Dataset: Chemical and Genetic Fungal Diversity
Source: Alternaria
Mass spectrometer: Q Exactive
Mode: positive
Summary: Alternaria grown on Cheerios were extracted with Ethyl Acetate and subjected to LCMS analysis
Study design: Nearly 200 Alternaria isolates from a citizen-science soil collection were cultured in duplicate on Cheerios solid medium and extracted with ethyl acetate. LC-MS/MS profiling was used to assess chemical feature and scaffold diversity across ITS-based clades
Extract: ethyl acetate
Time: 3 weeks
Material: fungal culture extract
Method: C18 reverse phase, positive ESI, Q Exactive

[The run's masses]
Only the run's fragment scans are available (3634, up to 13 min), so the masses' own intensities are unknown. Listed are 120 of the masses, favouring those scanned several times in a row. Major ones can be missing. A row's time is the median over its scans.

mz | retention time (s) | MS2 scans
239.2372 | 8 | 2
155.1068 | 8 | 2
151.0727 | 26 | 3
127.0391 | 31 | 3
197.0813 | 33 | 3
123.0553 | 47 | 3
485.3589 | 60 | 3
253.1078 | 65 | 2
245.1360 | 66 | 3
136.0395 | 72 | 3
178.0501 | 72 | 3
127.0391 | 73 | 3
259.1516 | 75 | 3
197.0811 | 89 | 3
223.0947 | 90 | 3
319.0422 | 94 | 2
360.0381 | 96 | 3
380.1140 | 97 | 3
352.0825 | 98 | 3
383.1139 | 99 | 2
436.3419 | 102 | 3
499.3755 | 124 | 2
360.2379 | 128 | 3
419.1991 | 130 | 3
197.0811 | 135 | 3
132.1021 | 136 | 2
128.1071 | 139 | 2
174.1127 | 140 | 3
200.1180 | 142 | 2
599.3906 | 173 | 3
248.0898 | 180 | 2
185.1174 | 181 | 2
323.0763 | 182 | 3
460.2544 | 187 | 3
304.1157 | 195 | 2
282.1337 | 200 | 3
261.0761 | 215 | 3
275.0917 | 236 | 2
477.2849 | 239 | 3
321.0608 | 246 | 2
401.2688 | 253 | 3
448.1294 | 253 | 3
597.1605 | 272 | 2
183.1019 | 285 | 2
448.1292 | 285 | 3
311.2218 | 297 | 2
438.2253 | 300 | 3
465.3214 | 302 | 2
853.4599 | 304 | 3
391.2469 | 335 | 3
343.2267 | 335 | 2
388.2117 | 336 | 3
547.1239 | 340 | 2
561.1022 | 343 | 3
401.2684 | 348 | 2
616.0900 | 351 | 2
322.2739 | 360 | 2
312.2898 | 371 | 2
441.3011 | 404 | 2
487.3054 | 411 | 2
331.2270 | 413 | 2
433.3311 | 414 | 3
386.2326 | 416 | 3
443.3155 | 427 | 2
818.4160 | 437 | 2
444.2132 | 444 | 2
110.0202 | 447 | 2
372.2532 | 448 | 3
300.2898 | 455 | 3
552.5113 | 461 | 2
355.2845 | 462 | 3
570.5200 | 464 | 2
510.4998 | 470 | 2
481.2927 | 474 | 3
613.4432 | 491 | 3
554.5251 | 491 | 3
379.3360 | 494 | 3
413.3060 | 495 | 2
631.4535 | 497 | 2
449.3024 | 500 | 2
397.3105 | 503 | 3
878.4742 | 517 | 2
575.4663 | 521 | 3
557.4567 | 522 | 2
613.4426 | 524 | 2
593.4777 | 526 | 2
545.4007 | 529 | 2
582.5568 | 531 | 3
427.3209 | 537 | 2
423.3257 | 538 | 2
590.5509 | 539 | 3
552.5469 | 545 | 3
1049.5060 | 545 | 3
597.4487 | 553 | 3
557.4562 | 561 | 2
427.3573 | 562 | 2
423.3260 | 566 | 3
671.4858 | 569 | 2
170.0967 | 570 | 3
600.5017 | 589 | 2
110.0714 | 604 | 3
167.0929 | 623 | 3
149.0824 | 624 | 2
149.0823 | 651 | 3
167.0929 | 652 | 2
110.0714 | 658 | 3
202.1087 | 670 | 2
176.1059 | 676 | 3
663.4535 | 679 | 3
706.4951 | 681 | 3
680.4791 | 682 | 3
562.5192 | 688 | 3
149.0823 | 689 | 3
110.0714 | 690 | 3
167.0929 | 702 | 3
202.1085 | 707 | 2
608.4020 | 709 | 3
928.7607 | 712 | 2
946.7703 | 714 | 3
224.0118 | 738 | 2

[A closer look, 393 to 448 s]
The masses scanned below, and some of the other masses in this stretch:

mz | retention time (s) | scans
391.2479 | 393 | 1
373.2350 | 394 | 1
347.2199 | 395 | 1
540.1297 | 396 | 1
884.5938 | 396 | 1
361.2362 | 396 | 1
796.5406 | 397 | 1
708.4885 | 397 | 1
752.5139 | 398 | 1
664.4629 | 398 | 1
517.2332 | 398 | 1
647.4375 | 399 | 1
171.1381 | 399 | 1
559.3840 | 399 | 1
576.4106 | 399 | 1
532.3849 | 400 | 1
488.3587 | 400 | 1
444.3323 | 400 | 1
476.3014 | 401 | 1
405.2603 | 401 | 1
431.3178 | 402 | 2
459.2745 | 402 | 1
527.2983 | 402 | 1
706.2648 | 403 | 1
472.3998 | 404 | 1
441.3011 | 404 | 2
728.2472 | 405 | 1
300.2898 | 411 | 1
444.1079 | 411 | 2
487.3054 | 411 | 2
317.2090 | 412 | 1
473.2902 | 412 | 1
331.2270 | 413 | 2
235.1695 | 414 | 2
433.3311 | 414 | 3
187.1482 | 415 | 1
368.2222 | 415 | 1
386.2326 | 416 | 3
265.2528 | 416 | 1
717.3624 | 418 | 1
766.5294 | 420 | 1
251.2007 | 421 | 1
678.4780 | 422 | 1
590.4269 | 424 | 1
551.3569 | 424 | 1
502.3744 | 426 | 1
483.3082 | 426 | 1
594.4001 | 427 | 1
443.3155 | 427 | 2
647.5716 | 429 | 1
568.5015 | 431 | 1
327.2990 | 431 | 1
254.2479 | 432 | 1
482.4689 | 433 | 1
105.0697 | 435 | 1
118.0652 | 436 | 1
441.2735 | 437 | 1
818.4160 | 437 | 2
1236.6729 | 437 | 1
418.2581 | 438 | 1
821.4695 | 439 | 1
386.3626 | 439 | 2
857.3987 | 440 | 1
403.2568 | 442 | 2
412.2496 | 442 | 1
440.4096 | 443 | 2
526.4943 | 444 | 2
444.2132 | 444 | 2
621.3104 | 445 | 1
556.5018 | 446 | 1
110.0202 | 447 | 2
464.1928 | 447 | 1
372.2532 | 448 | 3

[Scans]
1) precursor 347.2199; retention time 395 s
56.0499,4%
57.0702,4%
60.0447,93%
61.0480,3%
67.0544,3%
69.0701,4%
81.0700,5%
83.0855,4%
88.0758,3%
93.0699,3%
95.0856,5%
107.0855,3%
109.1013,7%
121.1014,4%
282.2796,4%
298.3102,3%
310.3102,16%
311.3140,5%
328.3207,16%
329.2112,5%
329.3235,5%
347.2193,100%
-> Best ion formula, uncertain: C19H32NaO4+. This ion alone may not settle the call.

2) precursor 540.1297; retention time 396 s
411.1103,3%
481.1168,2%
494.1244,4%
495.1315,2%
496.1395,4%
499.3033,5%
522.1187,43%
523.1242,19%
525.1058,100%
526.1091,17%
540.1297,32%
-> [M+H]+ of C30H21NO9; a weak lead is Fredericamycin A, CC=CC=Cc1cc2cc3c(c(O)c2c(=O)[nH]1)C1(CC3)C(O)=c2c(=O)c3c(=O)cc(OC)c(=O)c=3c(=O)c2=C1O or something close to it. Estimated probability 0.52.
Peaks: 496.1395 = C29H22NO7+ (loss of CO2); 522.1187 = C30H20NO8+ (loss of H2O); 525.1058 = C29H19NO9+•; 540.1297 = precursor
Structure candidates for C30H21NO9 [M+H]+, most likely first: 30% Fredericamycin A, CC=CC=Cc1cc2cc3c(c(O)c2c(=O)[nH]1)C1(CC3)C(O)=c2c(=O)c3c(=O)cc(OC)c(=O)c=3c(=O)c2=C1O; 6% CC=CC=Cc1cc2cc3c(c(O)c2c(=O)[nH]1)CC1(C3)C(O)=c2c(=O)c3c(=O)cc(OC)c(=O)c=3c(=O)c2=C1O; 64% something else

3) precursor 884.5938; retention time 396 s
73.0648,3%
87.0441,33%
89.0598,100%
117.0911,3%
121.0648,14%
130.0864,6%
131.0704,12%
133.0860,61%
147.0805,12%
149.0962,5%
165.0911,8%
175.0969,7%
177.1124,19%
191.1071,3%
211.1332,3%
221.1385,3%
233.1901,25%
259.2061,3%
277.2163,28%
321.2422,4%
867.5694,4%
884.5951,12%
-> Tentatively CC(C)(C)CC(C)(C)c1ccc(OCCOCCOCCOCCOCCOCCOCCOCCOCCOCCOCCOCCOCCOCCOCCO)cc1 (C44H82O16, [M+NH4]+). Estimated probability 0.57.
Peaks: 87.0441 = C4H7O2+; 89.0598 = C4H9O2+; 121.0648 = C8H9O+; 131.0704 = C6H11O3+; 133.0860 = C6H13O3+; 147.0805 = C10H11O+; 149.0962 = C10H13O+; 165.0911 = C10H13O2+; 175.0969 = C8H15O4+; 177.1124 = C8H17O4+; 233.1901 = C16H25O+; 277.2163 = C18H29O2+; 321.2422 = C20H33O3+; 867.5694 = C44H83O16+ (loss of NH3); 884.5951 = precursor
Structure candidates for C44H82O16 [M+NH4]+, most likely first: 57% CC(C)(C)CC(C)(C)c1ccc(OCCOCCOCCOCCOCCOCCOCCOCCOCCOCCOCCOCCOCCOCCOCCO)cc1; 43% something else

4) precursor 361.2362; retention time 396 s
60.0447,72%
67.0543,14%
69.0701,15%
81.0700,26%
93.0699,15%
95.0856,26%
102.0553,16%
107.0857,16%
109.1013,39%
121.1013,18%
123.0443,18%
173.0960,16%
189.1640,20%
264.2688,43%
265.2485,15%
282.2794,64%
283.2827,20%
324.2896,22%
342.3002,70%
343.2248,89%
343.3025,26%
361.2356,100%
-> C22H33O4+; most likely C22H32O4 as [M+H]+. No structure assigned.

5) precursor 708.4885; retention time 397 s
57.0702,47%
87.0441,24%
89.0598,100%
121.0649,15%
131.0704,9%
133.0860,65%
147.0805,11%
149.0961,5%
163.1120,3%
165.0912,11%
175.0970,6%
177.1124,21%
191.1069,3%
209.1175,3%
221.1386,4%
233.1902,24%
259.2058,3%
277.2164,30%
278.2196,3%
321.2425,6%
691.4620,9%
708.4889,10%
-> [M+NH4]+ of C36H66O12, probably Octoxynol-11, CC(C)(C)CC(C)(C)c1ccc(OCCOCCOCCOCCOCCOCCOCCOCCOCCOCCOCCO)cc1. Estimated probability 0.75. Likely class: Benzene and substituted derivatives.
Peaks: 57.0702 = C4H9+; 87.0441 = C4H7O2+; 89.0598 = C4H9O2+; 121.0649 = C8H9O+; 131.0704 = C6H11O3+; 133.0860 = C6H13O3+; 147.0805 = C10H11O+; 149.0961 = C10H13O+; 165.0912 = C10H13O2+; 175.0970 = C8H15O4+; 177.1124 = C8H17O4+; 221.1386 = C10H21O5+; 233.1902 = C16H25O+; 277.2164 = C18H29O2+; 321.2425 = C20H33O3+; 691.4620 = C36H67O12+ (loss of NH3); 708.4889 = precursor
Structure candidates for C36H66O12 [M+NH4]+, most likely first: 75% Octoxynol-11, CC(C)(C)CC(C)(C)c1ccc(OCCOCCOCCOCCOCCOCCOCCOCCOCCOCCOCCO)cc1; 3% CCCCCCCCc1ccc(OCCOCCOCCOCCOCCOCCOCCOCCOCCOCCOCCO)cc1; 22% something else

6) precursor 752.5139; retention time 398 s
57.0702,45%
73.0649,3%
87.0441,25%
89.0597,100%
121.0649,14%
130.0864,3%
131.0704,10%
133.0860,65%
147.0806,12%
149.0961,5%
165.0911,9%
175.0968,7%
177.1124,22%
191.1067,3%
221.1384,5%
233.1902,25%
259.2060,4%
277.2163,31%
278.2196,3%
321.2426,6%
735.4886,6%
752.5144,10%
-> [M+NH4]+ of C38H70O13, probably CC(C)(C)CC(C)(C)c1ccc(OCCOCCOCCOCCOCCOCCOCCOCCOCCOCCOCCOCCO)cc1. Estimated probability 0.74.
Peaks: 57.0702 = C4H9+; 87.0441 = C4H7O2+; 89.0597 = C4H9O2+; 121.0649 = C8H9O+; 131.0704 = C6H11O3+; 133.0860 = C6H13O3+; 147.0806 = C10H11O+; 149.0961 = C10H13O+; 165.0911 = C10H13O2+; 175.0968 = C8H15O4+; 177.1124 = C8H17O4+; 221.1384 = C10H21O5+; 233.1902 = C16H25O+; 277.2163 = C18H29O2+; 321.2426 = C20H33O3+; 735.4886 = C38H71O13+ (loss of NH3); 752.5144 = precursor
Structure candidates for C38H70O13 [M+NH4]+, most likely first: 74% CC(C)(C)CC(C)(C)c1ccc(OCCOCCOCCOCCOCCOCCOCCOCCOCCOCCOCCOCCO)cc1; 4% CCCCCCCCc1ccc(OCCOCCOCCOCCOCCOCCOCCOCCOCCOCCOCCOCCO)cc1; 22% something else

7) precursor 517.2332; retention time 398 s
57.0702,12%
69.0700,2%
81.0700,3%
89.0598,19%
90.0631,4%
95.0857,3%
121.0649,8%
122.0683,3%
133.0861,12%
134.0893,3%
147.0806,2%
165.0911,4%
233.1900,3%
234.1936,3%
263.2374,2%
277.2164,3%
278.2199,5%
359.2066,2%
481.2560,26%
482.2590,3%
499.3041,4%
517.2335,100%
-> C27H39ClNaO6+; most likely C27H39ClO6 as [M+Na]+. No structure assigned. A better scan would help confirm this. Estimated probability 0.81.
Peaks: 57.0702 = C4H9+; 69.0700 = C5H9+; 81.0700 = C6H9+; 95.0857 = C7H11+; 121.0649 = C8H9O+; 147.0806 = C10H11O+; 165.0911 = C10H13O2+; 233.1900 = C16H25O+; 263.2374 = C18H31O+; 277.2164 = C18H29O2+; 481.2560 = C27H38NaO6+ (loss of HCl); 517.2335 = precursor

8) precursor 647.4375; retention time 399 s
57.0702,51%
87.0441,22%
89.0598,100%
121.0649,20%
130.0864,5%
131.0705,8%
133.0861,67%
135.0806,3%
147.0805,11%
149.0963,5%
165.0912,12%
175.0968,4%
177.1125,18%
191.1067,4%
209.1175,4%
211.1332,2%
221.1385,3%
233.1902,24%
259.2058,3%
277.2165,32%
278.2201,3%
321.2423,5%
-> Composition C34H63O11+; not identified further. Estimated probability 0.93.
Peaks: 57.0702 = C4H9+; 87.0441 = C4H7O2+; 89.0598 = C4H9O2+; 121.0649 = C8H9O+; 131.0705 = C6H11O3+; 133.0861 = C6H13O3+; 147.0805 = C10H11O+; 149.0963 = C10H13O+; 165.0912 = C10H13O2+; 175.0968 = C8H15O4+; 177.1125 = C8H17O4+; 209.1175 = C12H17O3+; 233.1902 = C16H25O+; 277.2165 = C18H29O2+; 321.2423 = C20H33O3+

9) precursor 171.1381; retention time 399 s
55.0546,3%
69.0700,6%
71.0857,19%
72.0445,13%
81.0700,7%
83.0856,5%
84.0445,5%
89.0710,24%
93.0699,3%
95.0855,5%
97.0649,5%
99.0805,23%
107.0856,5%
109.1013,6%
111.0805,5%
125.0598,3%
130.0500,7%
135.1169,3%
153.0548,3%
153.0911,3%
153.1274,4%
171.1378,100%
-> C10H19O2+; most likely C10H18O2 as [M+H]+. No structure assigned. Estimated probability 0.97.
Peaks: 55.0546 = C4H7+ (loss of C6H12O2); 69.0700 = C5H9+ (loss of C5H10O2); 71.0857 = C5H11+ (loss of C5H8O2); 81.0700 = C6H9+ (loss of C4H10O2); 83.0856 = C6H11+ (loss of C4H8O2); 93.0699 = C7H9+; 95.0855 = C7H11+ (loss of C3H8O2); 97.0649 = C6H9O+ (loss of C4H10O); 99.0805 = C6H11O+ (loss of C4H8O); 107.0856 = C8H11+; 109.1013 = C8H13+ (loss of C2H6O2); 111.0805 = C7H11O+ (loss of C3H8O); 135.1169 = C10H15+ (loss of 2 H2O); 153.1274 = C10H17O+ (loss of H2O); 171.1378 = precursor
Structure candidates for C10H18O2 [M+H]+, most likely first: 12% 3-methylnonane-2,4-dione, CCCCCC(=O)C(C)C(C)=O; 88% something else

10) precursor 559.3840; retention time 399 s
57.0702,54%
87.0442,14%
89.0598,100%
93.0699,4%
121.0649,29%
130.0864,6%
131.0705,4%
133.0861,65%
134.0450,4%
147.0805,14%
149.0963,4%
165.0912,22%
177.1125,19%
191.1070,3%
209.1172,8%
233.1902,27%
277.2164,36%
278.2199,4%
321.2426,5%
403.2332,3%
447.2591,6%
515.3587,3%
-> Tentatively Anapoe-X-114, CC(C)(C)CC(C)(C)c1ccc(OCCOCCOCCOCCOCCOCCOCCOCCO)cc1 (C30H54O9, [M+H]+). Estimated probability 0.70.
Peaks: 57.0702 = C4H9+; 87.0442 = C4H7O2+; 89.0598 = C4H9O2+; 121.0649 = C8H9O+; 131.0705 = C6H11O3+; 133.0861 = C6H13O3+; 147.0805 = C10H11O+; 149.0963 = C10H13O+; 165.0912 = C10H13O2+; 177.1125 = C8H17O4+; 209.1172 = C12H17O3+; 233.1902 = C16H25O+; 277.2164 = C18H29O2+; 321.2426 = C20H33O3+; 447.2591 = C22H39O9+ (loss of C8H16)
Structure candidates for C30H54O9 [M+H]+, most likely first: 70% Anapoe-X-114, CC(C)(C)CC(C)(C)c1ccc(OCCOCCOCCOCCOCCOCCOCCOCCO)cc1; 30% something else

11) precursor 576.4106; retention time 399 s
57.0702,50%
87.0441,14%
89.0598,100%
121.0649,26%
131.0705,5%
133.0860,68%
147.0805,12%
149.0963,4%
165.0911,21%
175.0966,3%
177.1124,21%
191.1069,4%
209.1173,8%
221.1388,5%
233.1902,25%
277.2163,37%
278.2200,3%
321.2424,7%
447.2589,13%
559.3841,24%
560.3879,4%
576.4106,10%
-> Comes out with scan 10, and together they fit one molecule, C30H54O9, as [M+H]+ there and [M+NH4]+ here. Tentatively Anapoe-X-114, CC(C)(C)CC(C)(C)c1ccc(OCCOCCOCCOCCOCCOCCOCCOCCO)cc1 (C30H54O9, [M+NH4]+). Estimated probability 0.54.
Peaks: 57.0702 = C4H9+; 87.0441 = C4H7O2+; 89.0598 = C4H9O2+; 121.0649 = C8H9O+; 131.0705 = C6H11O3+; 133.0860 = C6H13O3+; 147.0805 = C10H11O+; 149.0963 = C10H13O+; 165.0911 = C10H13O2+; 177.1124 = C8H17O4+; 209.1173 = C12H17O3+; 221.1388 = C10H21O5+; 233.1902 = C16H25O+; 277.2163 = C18H29O2+; 447.2589 = C22H39O9+ (loss of C8H19N); 559.3841 = C30H55O9+ (loss of NH3); 576.4106 = precursor
Structure candidates for C30H54O9 [M+NH4]+, most likely first: 54% Anapoe-X-114, CC(C)(C)CC(C)(C)c1ccc(OCCOCCOCCOCCOCCOCCOCCOCCO)cc1; 11% CCCCCCCCc1ccc(OCCOCCOCCOCCOCCOCCOCCOCCO)cc1; 35% something else

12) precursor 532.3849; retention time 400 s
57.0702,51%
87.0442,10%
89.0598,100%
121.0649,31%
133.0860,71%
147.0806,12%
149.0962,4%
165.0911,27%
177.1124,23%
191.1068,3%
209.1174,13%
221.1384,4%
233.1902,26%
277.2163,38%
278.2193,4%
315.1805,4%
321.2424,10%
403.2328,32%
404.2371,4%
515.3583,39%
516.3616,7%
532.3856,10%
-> [M+NH4]+ of C28H50O8, probably CC(C)(C)CC(C)(C)c1ccc(OCCOCCOCCOCCOCCOCCOCCO)cc1. Estimated probability 0.74.
Peaks: 57.0702 = C4H9+; 87.0442 = C4H7O2+; 121.0649 = C8H9O+; 147.0806 = C10H11O+; 165.0911 = C10H13O2+; 209.1174 = C12H17O3+; 233.1902 = C16H25O+; 277.2163 = C18H29O2+; 315.1805 = C16H27O6+; 403.2328 = C20H35O8+ (loss of C8H19N); 515.3583 = C28H51O8+ (loss of NH3); 532.3856 = precursor
Structure candidates for C28H50O8 [M+NH4]+, most likely first: 74% CC(C)(C)CC(C)(C)c1ccc(OCCOCCOCCOCCOCCOCCOCCO)cc1; 26% something else

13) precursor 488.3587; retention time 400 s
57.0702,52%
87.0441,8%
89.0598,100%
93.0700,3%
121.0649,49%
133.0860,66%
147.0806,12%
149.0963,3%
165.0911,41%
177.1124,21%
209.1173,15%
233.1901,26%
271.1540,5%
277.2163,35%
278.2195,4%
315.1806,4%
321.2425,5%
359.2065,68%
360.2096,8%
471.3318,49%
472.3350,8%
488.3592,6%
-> [M+NH4]+ of C26H46O7, probably CC(C)(C)CC(C)(C)c1ccc(OCCOCCOCCOCCOCCOCCO)cc1. Estimated probability 0.78.
Peaks: 57.0702 = C4H9+; 87.0441 = C4H7O2+; 121.0649 = C8H9O+; 147.0806 = C10H11O+; 165.0911 = C10H13O2+; 209.1173 = C12H17O3+; 233.1901 = C16H25O+; 271.1540 = C14H23O5+; 359.2065 = C18H31O7+ (loss of C8H19N); 471.3318 = C26H47O7+ (loss of NH3); 488.3592 = precursor
Structure candidates for C26H46O7 [M+NH4]+, most likely first: 78% CC(C)(C)CC(C)(C)c1ccc(OCCOCCOCCOCCOCCOCCO)cc1; 22% something else

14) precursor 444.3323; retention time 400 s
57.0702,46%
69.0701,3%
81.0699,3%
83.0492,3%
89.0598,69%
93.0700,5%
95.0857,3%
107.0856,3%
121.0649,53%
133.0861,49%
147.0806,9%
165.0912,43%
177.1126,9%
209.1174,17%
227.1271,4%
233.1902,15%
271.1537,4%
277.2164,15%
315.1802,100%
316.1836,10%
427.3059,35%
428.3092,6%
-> [M+NH4]+ of C24H42O6, probably CC(C)(C)CC(C)(C)c1ccc(OCCOCCOCCOCCOCCO)cc1. Estimated probability 0.76.
Peaks: 57.0702 = C4H9+; 93.0700 = C7H9+; 121.0649 = C8H9O+; 147.0806 = C10H11O+; 165.0912 = C10H13O2+; 209.1174 = C12H17O3+; 233.1902 = C16H25O+; 315.1802 = C16H27O6+ (loss of C8H19N); 427.3059 = C24H43O6+ (loss of NH3)
Structure candidates for C24H42O6 [M+NH4]+, most likely first: 76% CC(C)(C)CC(C)(C)c1ccc(OCCOCCOCCOCCOCCO)cc1; 24% something else

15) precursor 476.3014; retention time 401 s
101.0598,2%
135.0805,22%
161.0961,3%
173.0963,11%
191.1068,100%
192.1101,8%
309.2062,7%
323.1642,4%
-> [M+NH4]+ of C27H38O6, probably CCCCOCCOCC(O)COc1ccc(C(C)(C)c2ccc(OCC3CO3)cc2)cc1. Estimated probability 0.78.
Peaks: 135.0805 = C9H11O+; 173.0963 = C12H13O+; 191.1068 = C12H15O2+; 309.2062 = C18H29O4+ (loss of C9H13NO2)
Structure candidates for C27H38O6 [M+NH4]+, most likely first: 78% CCCCOCCOCC(O)COc1ccc(C(C)(C)c2ccc(OCC3CO3)cc2)cc1; 22% something else

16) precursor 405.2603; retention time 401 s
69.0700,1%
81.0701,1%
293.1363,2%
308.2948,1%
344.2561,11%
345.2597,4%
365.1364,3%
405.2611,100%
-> Best ion formula, uncertain: C22H38NaO5+. This ion alone may not settle the call. Estimated probability 0.64.
Peaks: 69.0700 = C5H9+; 81.0701 = C6H9+; 293.1363 = C14H22NaO5+ (loss of C8H16); 405.2611 = precursor

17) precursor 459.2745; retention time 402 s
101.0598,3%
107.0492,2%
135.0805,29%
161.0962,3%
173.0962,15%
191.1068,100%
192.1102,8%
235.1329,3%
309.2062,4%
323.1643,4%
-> [M+H]+ of C27H38O6, probably CCCCOCCOCC(O)COc1ccc(C(C)(C)c2ccc(OCC3CO3)cc2)cc1. Estimated probability 0.71. Likely class: Benzene and substituted derivatives.
Peaks: 135.0805 = C9H11O+; 173.0962 = C12H13O+; 191.1068 = C12H15O2+; 309.2062 = C18H29O4+ (loss of C9H10O2)
Structure candidates for C27H38O6 [M+H]+, most likely first: 71% CCCCOCCOCC(O)COc1ccc(C(C)(C)c2ccc(OCC3CO3)cc2)cc1; 29% something else

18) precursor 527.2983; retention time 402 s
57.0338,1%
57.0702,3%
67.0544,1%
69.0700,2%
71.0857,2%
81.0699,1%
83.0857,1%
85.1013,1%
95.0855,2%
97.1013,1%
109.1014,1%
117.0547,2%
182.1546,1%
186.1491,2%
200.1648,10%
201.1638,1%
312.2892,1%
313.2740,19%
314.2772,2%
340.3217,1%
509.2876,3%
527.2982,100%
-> Best ion formula, uncertain: C29H44NaO7+. Estimated probability 0.59.
Peaks: 57.0338 = C3H5O+; 57.0702 = C4H9+; 69.0700 = C5H9+; 71.0857 = C5H11+; 81.0699 = C6H9+; 83.0857 = C6H11+; 85.1013 = C6H13+; 95.0855 = C7H11+; 97.1013 = C7H13+; 109.1014 = C8H13+; 117.0547 = C5H9O3+; 201.1638 = C15H21+; 313.2740 = C19H37O3+; 509.2876 = C29H42NaO6+ (loss of H2O); 527.2982 = precursor

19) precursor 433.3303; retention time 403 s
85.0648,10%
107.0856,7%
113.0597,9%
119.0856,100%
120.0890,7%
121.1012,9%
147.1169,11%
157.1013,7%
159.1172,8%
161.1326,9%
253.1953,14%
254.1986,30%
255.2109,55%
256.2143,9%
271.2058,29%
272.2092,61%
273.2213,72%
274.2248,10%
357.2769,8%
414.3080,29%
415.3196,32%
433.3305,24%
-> [M+H]+ of C27H44O4; a weak lead is Barbourgenin, CC1C2C(CC3C4CCC5CC(O)CCC5(C)C4CCC32C)OC12CCC(CO)CO2 or something close to it. Estimated probability 0.51.
Peaks: 85.0648 = C5H9O+; 107.0856 = C8H11+; 113.0597 = C6H9O2+; 119.0856 = C9H11+; 147.1169 = C11H15+; 157.1013 = C12H13+; 159.1172 = C12H15+; 161.1326 = C12H17+; 255.2109 = C19H27+ (loss of C8H18O4); 271.2058 = C19H27O+ (loss of C8H18O3); 273.2213 = C19H29O+ (loss of C8H16O3); 433.3305 = precursor

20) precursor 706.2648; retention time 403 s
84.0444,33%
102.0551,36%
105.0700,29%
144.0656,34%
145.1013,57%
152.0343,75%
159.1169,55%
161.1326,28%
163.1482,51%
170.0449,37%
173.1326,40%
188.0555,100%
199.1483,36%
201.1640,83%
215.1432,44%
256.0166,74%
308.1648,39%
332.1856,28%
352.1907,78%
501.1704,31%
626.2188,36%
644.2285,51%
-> Formula candidates: C41H40NO10+, score 0.52. If right, neutral C41H39NO10, [M+H]+. If C41H40NO10+: peaks explained: 644.2285 C39H34NO8+, 626.2188 C39H32NO7+, 501.1704 C33H25O5+, 352.1907 C22H26NO3+, 332.1856 C19H26NO4+, 308.1648 C20H22NO2+, 215.1432 C15H19O+, 201.1640 C15H21+, 199.1483 C15H19+, 188.0555 C7H10NO5+, 173.1326 C13H17+, 170.0449 C7H8NO4+, 163.1482 C12H19+, 161.1326 C12H17+, 159.1169 C12H15+, 152.0343 C7H6NO3+, 145.1013 C11H13+, 144.0656 C6H10NO3+, 105.0700 C8H9+, 102.0551 C4H8NO2+, 84.0444 C4H6NO+.

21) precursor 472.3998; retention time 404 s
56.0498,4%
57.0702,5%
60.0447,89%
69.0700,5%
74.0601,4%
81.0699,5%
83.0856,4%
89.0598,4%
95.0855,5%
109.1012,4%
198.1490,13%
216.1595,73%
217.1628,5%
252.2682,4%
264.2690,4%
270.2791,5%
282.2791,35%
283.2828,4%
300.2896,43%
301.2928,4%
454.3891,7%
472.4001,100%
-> A weak lead: Cer 27:1;O4, C27H53NO5, [M+H]+. Estimated probability 0.68.
Peaks: 56.0498 = C3H6N+; 57.0702 = C4H9+; 60.0447 = C2H6NO+; 69.0700 = C5H9+; 74.0601 = C3H8NO+; 81.0699 = C6H9+; 83.0856 = C6H11+; 95.0855 = C7H11+; 109.1012 = C8H13+; 198.1490 = C11H20NO2+; 216.1595 = C11H22NO3+; 252.2682 = C17H34N+; 264.2690 = C18H34N+; 270.2791 = C17H36NO+; 282.2791 = C18H36NO+ (loss of C9H18O4); 300.2896 = C18H38NO2+ (loss of C9H16O3); 454.3891 = C27H52NO4+ (loss of H2O); 472.4001 = precursor

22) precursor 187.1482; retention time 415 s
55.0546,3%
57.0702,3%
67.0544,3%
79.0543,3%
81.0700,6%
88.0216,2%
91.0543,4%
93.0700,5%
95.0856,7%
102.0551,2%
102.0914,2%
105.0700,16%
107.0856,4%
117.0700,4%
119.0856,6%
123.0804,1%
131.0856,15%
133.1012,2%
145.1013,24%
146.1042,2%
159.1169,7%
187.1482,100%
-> Composition C14H19+; not identified further. Estimated probability 1.00.
Peaks: 55.0546 = C4H7+ (loss of C10H12); 57.0702 = C4H9+ (loss of C10H10); 67.0544 = C5H7+ (loss of C9H12); 79.0543 = C6H7+ (loss of C8H12); 81.0700 = C6H9+ (loss of C8H10); 91.0543 = C7H7+ (loss of C7H12); 93.0700 = C7H9+ (loss of C7H10); 95.0856 = C7H11+ (loss of C7H8); 105.0700 = C8H9+ (loss of C6H10); 107.0856 = C8H11+ (loss of C6H8); 117.0700 = C9H9+ (loss of C5H10); 119.0856 = C9H11+ (loss of C5H8); 131.0856 = C10H11+ (loss of C4H8); 133.1012 = C10H13+ (loss of C4H6); 145.1013 = C11H13+ (loss of C3H6); 159.1169 = C12H15+ (loss of C2H4); 187.1482 = precursor

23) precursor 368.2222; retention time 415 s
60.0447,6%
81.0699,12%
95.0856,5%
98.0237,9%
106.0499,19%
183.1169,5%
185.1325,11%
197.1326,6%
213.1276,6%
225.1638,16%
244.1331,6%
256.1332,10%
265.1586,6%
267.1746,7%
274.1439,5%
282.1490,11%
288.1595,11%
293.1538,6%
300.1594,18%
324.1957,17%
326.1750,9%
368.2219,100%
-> Composition C23H30NO3+; not identified further. Estimated probability 0.99.
Peaks: 60.0447 = C2H6NO+; 81.0699 = C6H9+; 95.0856 = C7H11+; 98.0237 = C4H4NO2+; 106.0499 = C3H8NO3+; 183.1169 = C14H15+ (loss of C9H15NO3); 185.1325 = C14H17+ (loss of C9H13NO3); 197.1326 = C15H17+ (loss of C8H13NO3); 213.1276 = C15H17O+ (loss of C8H13NO2); 225.1638 = C17H21+ (loss of C6H9NO3); 244.1331 = C15H18NO2+ (loss of C8H12O); 256.1332 = C16H18NO2+ (loss of C7H12O); 265.1586 = C19H21O+ (loss of C4H9NO2); 267.1746 = C19H23O+ (loss of C4H7NO2); 274.1439 = C16H20NO3+ (loss of C7H10); 282.1490 = C18H20NO2+ (loss of C5H10O); 288.1595 = C17H22NO3+ (loss of C6H8); 293.1538 = C20H21O2+ (loss of C3H9NO); 300.1594 = C18H22NO3+ (loss of C5H8); 324.1957 = C21H26NO2+ (loss of C2H4O); 326.1750 = C20H24NO3+ (loss of C3H6); 368.2219 = precursor

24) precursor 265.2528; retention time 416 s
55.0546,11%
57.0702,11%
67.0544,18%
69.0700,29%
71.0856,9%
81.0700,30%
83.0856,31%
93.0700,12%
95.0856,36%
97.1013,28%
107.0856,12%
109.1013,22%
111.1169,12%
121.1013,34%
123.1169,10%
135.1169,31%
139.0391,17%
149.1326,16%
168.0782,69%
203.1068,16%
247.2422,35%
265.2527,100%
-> Composition C18H33O+; not identified further. Estimated probability 1.00.
Peaks: 55.0546 = C4H7+; 57.0702 = C4H9+; 67.0544 = C5H7+ (loss of C13H26O); 69.0700 = C5H9+ (loss of C13H24O); 71.0856 = C5H11+ (loss of C13H22O); 81.0700 = C6H9+ (loss of C12H24O); 83.0856 = C6H11+ (loss of C12H22O); 93.0700 = C7H9+ (loss of C11H24O); 95.0856 = C7H11+ (loss of C11H22O); 97.1013 = C7H13+ (loss of C11H20O); 107.0856 = C8H11+ (loss of C10H22O); 109.1013 = C8H13+ (loss of C10H20O); 111.1169 = C8H15+ (loss of C10H18O); 123.1169 = C9H15+ (loss of C9H18O); 135.1169 = C10H15+ (loss of C8H18O); 149.1326 = C11H17+ (loss of C7H16O); 247.2422 = C18H31+ (loss of H2O); 265.2527 = precursor

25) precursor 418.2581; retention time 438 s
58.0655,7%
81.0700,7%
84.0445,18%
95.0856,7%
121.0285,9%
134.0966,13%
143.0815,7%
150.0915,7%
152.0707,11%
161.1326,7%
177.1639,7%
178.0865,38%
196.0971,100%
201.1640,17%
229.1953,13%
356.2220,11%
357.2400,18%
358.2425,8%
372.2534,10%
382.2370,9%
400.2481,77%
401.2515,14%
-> Best ion formula, uncertain: C24H36NO5+. Estimated probability 0.52.
Peaks: 58.0655 = C3H8N+; 81.0700 = C6H9+; 84.0445 = C4H6NO+; 95.0856 = C7H11+; 121.0285 = C7H5O2+; 134.0966 = C9H12N+; 150.0915 = C9H12NO+; 152.0707 = C8H10NO2+; 161.1326 = C12H17+; 177.1639 = C13H21+; 178.0865 = C10H12NO2+; 196.0971 = C10H14NO3+; 201.1640 = C15H21+; 229.1953 = C17H25+ (loss of C7H11NO5); 356.2220 = C22H30NO3+ (loss of C2H6O2); 372.2534 = C23H34NO3+ (loss of CH2O2); 382.2370 = C24H32NO3+ (loss of 2 H2O); 400.2481 = C24H34NO4+ (loss of H2O)

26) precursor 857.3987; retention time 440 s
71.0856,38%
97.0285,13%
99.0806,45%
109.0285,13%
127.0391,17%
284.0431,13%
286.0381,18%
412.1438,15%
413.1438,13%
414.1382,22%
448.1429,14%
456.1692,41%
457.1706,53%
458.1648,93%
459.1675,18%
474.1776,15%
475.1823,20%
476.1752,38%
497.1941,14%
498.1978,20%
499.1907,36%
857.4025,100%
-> Low-mass fragments fit 127.0391 C6H7O3+, 109.0285 C6H5O2+, 99.0806 C6H11O+, 97.0285 C5H5O2+, 71.0856 C5H11+.

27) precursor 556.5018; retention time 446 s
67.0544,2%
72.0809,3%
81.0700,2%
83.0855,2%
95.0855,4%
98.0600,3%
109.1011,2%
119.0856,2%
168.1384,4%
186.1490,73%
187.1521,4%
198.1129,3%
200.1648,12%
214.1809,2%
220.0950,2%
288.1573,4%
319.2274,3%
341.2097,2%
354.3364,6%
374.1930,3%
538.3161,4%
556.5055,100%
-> Low-mass fragments fit 168.1384 C10H18NO+, 95.0855 C7H11+.

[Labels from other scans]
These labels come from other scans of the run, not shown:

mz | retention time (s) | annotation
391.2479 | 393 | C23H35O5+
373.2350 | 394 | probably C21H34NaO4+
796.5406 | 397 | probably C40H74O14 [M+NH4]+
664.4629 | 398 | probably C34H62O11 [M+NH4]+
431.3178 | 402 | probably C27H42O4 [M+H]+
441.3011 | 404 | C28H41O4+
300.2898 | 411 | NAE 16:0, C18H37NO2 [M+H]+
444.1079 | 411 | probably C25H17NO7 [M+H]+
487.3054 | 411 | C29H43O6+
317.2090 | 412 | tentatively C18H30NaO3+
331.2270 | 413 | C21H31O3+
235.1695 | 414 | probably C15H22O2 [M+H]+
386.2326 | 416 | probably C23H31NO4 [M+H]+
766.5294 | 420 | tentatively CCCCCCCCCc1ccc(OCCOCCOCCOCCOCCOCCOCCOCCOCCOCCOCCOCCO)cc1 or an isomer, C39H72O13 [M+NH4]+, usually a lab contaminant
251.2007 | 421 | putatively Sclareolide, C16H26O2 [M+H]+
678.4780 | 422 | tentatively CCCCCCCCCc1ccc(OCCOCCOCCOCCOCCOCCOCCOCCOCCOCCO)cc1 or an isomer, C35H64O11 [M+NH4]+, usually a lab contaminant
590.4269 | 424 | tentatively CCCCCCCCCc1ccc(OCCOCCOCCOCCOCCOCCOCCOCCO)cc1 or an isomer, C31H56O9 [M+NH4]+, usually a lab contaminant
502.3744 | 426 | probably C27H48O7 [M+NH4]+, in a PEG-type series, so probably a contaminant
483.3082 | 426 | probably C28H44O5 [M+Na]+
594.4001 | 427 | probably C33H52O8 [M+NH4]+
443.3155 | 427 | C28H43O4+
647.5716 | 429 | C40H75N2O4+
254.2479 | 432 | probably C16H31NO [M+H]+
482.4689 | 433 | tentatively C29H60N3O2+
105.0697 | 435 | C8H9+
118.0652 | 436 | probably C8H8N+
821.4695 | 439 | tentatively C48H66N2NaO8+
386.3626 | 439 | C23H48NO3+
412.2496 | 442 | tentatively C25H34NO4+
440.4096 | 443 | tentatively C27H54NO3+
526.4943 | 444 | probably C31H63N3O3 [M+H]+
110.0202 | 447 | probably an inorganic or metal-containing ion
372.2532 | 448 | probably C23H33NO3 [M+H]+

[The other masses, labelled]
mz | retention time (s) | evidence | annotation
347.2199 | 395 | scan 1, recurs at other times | tentatively C19H32NaO4+ (perhaps background, or a peak's tail)
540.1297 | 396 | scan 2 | tentatively Fredericamycin A or an isomer, C30H21NO9 [M+H]+
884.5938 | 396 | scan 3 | tentatively CC(C)(C)CC(C)(C)c1ccc(OCCOCCOCCOCCOCCOCCOCCOCCOCCOCCOCCOCCOCCOCCOCCO)cc1, C44H82O16 [M+NH4]+, usually a lab contaminant
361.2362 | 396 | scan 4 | probably C22H32O4 [M+H]+
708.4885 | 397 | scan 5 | likely Octoxynol-11, C36H66O12 [M+NH4]+, usually a lab contaminant
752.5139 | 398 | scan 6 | likely CC(C)(C)CC(C)(C)c1ccc(OCCOCCOCCOCCOCCOCCOCCOCCOCCOCCOCCOCCO)cc1, C38H70O13 [M+NH4]+, usually a lab contaminant
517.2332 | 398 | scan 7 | probably C27H39ClO6 [M+Na]+
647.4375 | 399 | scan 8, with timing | probably [M+H]+ of the molecule that gives 664.4629 (C34H62O11)
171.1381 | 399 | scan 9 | probably C10H18O2 [M+H]+
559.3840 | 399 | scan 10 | tentatively Anapoe-X-114, C30H54O9 [M+H]+, usually a lab contaminant
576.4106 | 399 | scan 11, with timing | probably [M+NH4]+ of the molecule that gives 559.3840 (tentatively Anapoe-X-114), usually a lab contaminant
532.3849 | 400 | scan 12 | likely CC(C)(C)CC(C)(C)c1ccc(OCCOCCOCCOCCOCCOCCOCCO)cc1, C28H50O8 [M+NH4]+, usually a lab contaminant
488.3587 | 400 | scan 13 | likely CC(C)(C)CC(C)(C)c1ccc(OCCOCCOCCOCCOCCOCCO)cc1, C26H46O7 [M+NH4]+, usually a lab contaminant
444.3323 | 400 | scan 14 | likely CC(C)(C)CC(C)(C)c1ccc(OCCOCCOCCOCCOCCO)cc1, C24H42O6 [M+NH4]+, usually a lab contaminant
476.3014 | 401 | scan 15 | likely CCCCOCCOCC(O)COc1ccc(C(C)(C)c2ccc(OCC3CO3)cc2)cc1, C27H38O6 [M+NH4]+, usually a lab contaminant
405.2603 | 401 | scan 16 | tentatively C22H38NaO5+
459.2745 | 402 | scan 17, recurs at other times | likely CCCCOCCOCC(O)COc1ccc(C(C)(C)c2ccc(OCC3CO3)cc2)cc1, C27H38O6 [M+H]+, usually a lab contaminant (perhaps background, or a peak's tail)
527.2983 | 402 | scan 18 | tentatively C29H44NaO7+
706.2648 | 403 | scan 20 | unknown
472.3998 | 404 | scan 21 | tentatively Cer 27:1;O4, C27H53NO5 [M+H]+
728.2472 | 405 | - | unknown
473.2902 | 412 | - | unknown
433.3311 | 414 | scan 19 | tentatively Barbourgenin or an isomer, C27H44O4 [M+H]+
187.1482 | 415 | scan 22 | C14H19+
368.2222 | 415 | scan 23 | C23H30NO3+
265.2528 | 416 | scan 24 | C18H33O+
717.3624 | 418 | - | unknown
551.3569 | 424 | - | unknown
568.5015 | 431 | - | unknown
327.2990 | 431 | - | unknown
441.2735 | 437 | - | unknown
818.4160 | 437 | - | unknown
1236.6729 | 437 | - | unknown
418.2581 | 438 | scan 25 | tentatively C24H36NO5+
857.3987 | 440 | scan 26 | unknown
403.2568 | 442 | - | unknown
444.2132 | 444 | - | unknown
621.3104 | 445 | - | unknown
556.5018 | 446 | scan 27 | unknown
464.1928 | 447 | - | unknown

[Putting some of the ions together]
- At 398 s, 2 masses probably come from one molecule, C34H62O11: 664.4629 [M+NH4]+ and 647.4375 [M+H]+.
- At 399 s, 2 masses probably come from one molecule, tentatively Anapoe-X-114 (C30H54O9), usually a lab contaminant: 559.3840 [M+H]+ and 576.4106 [M+NH4]+.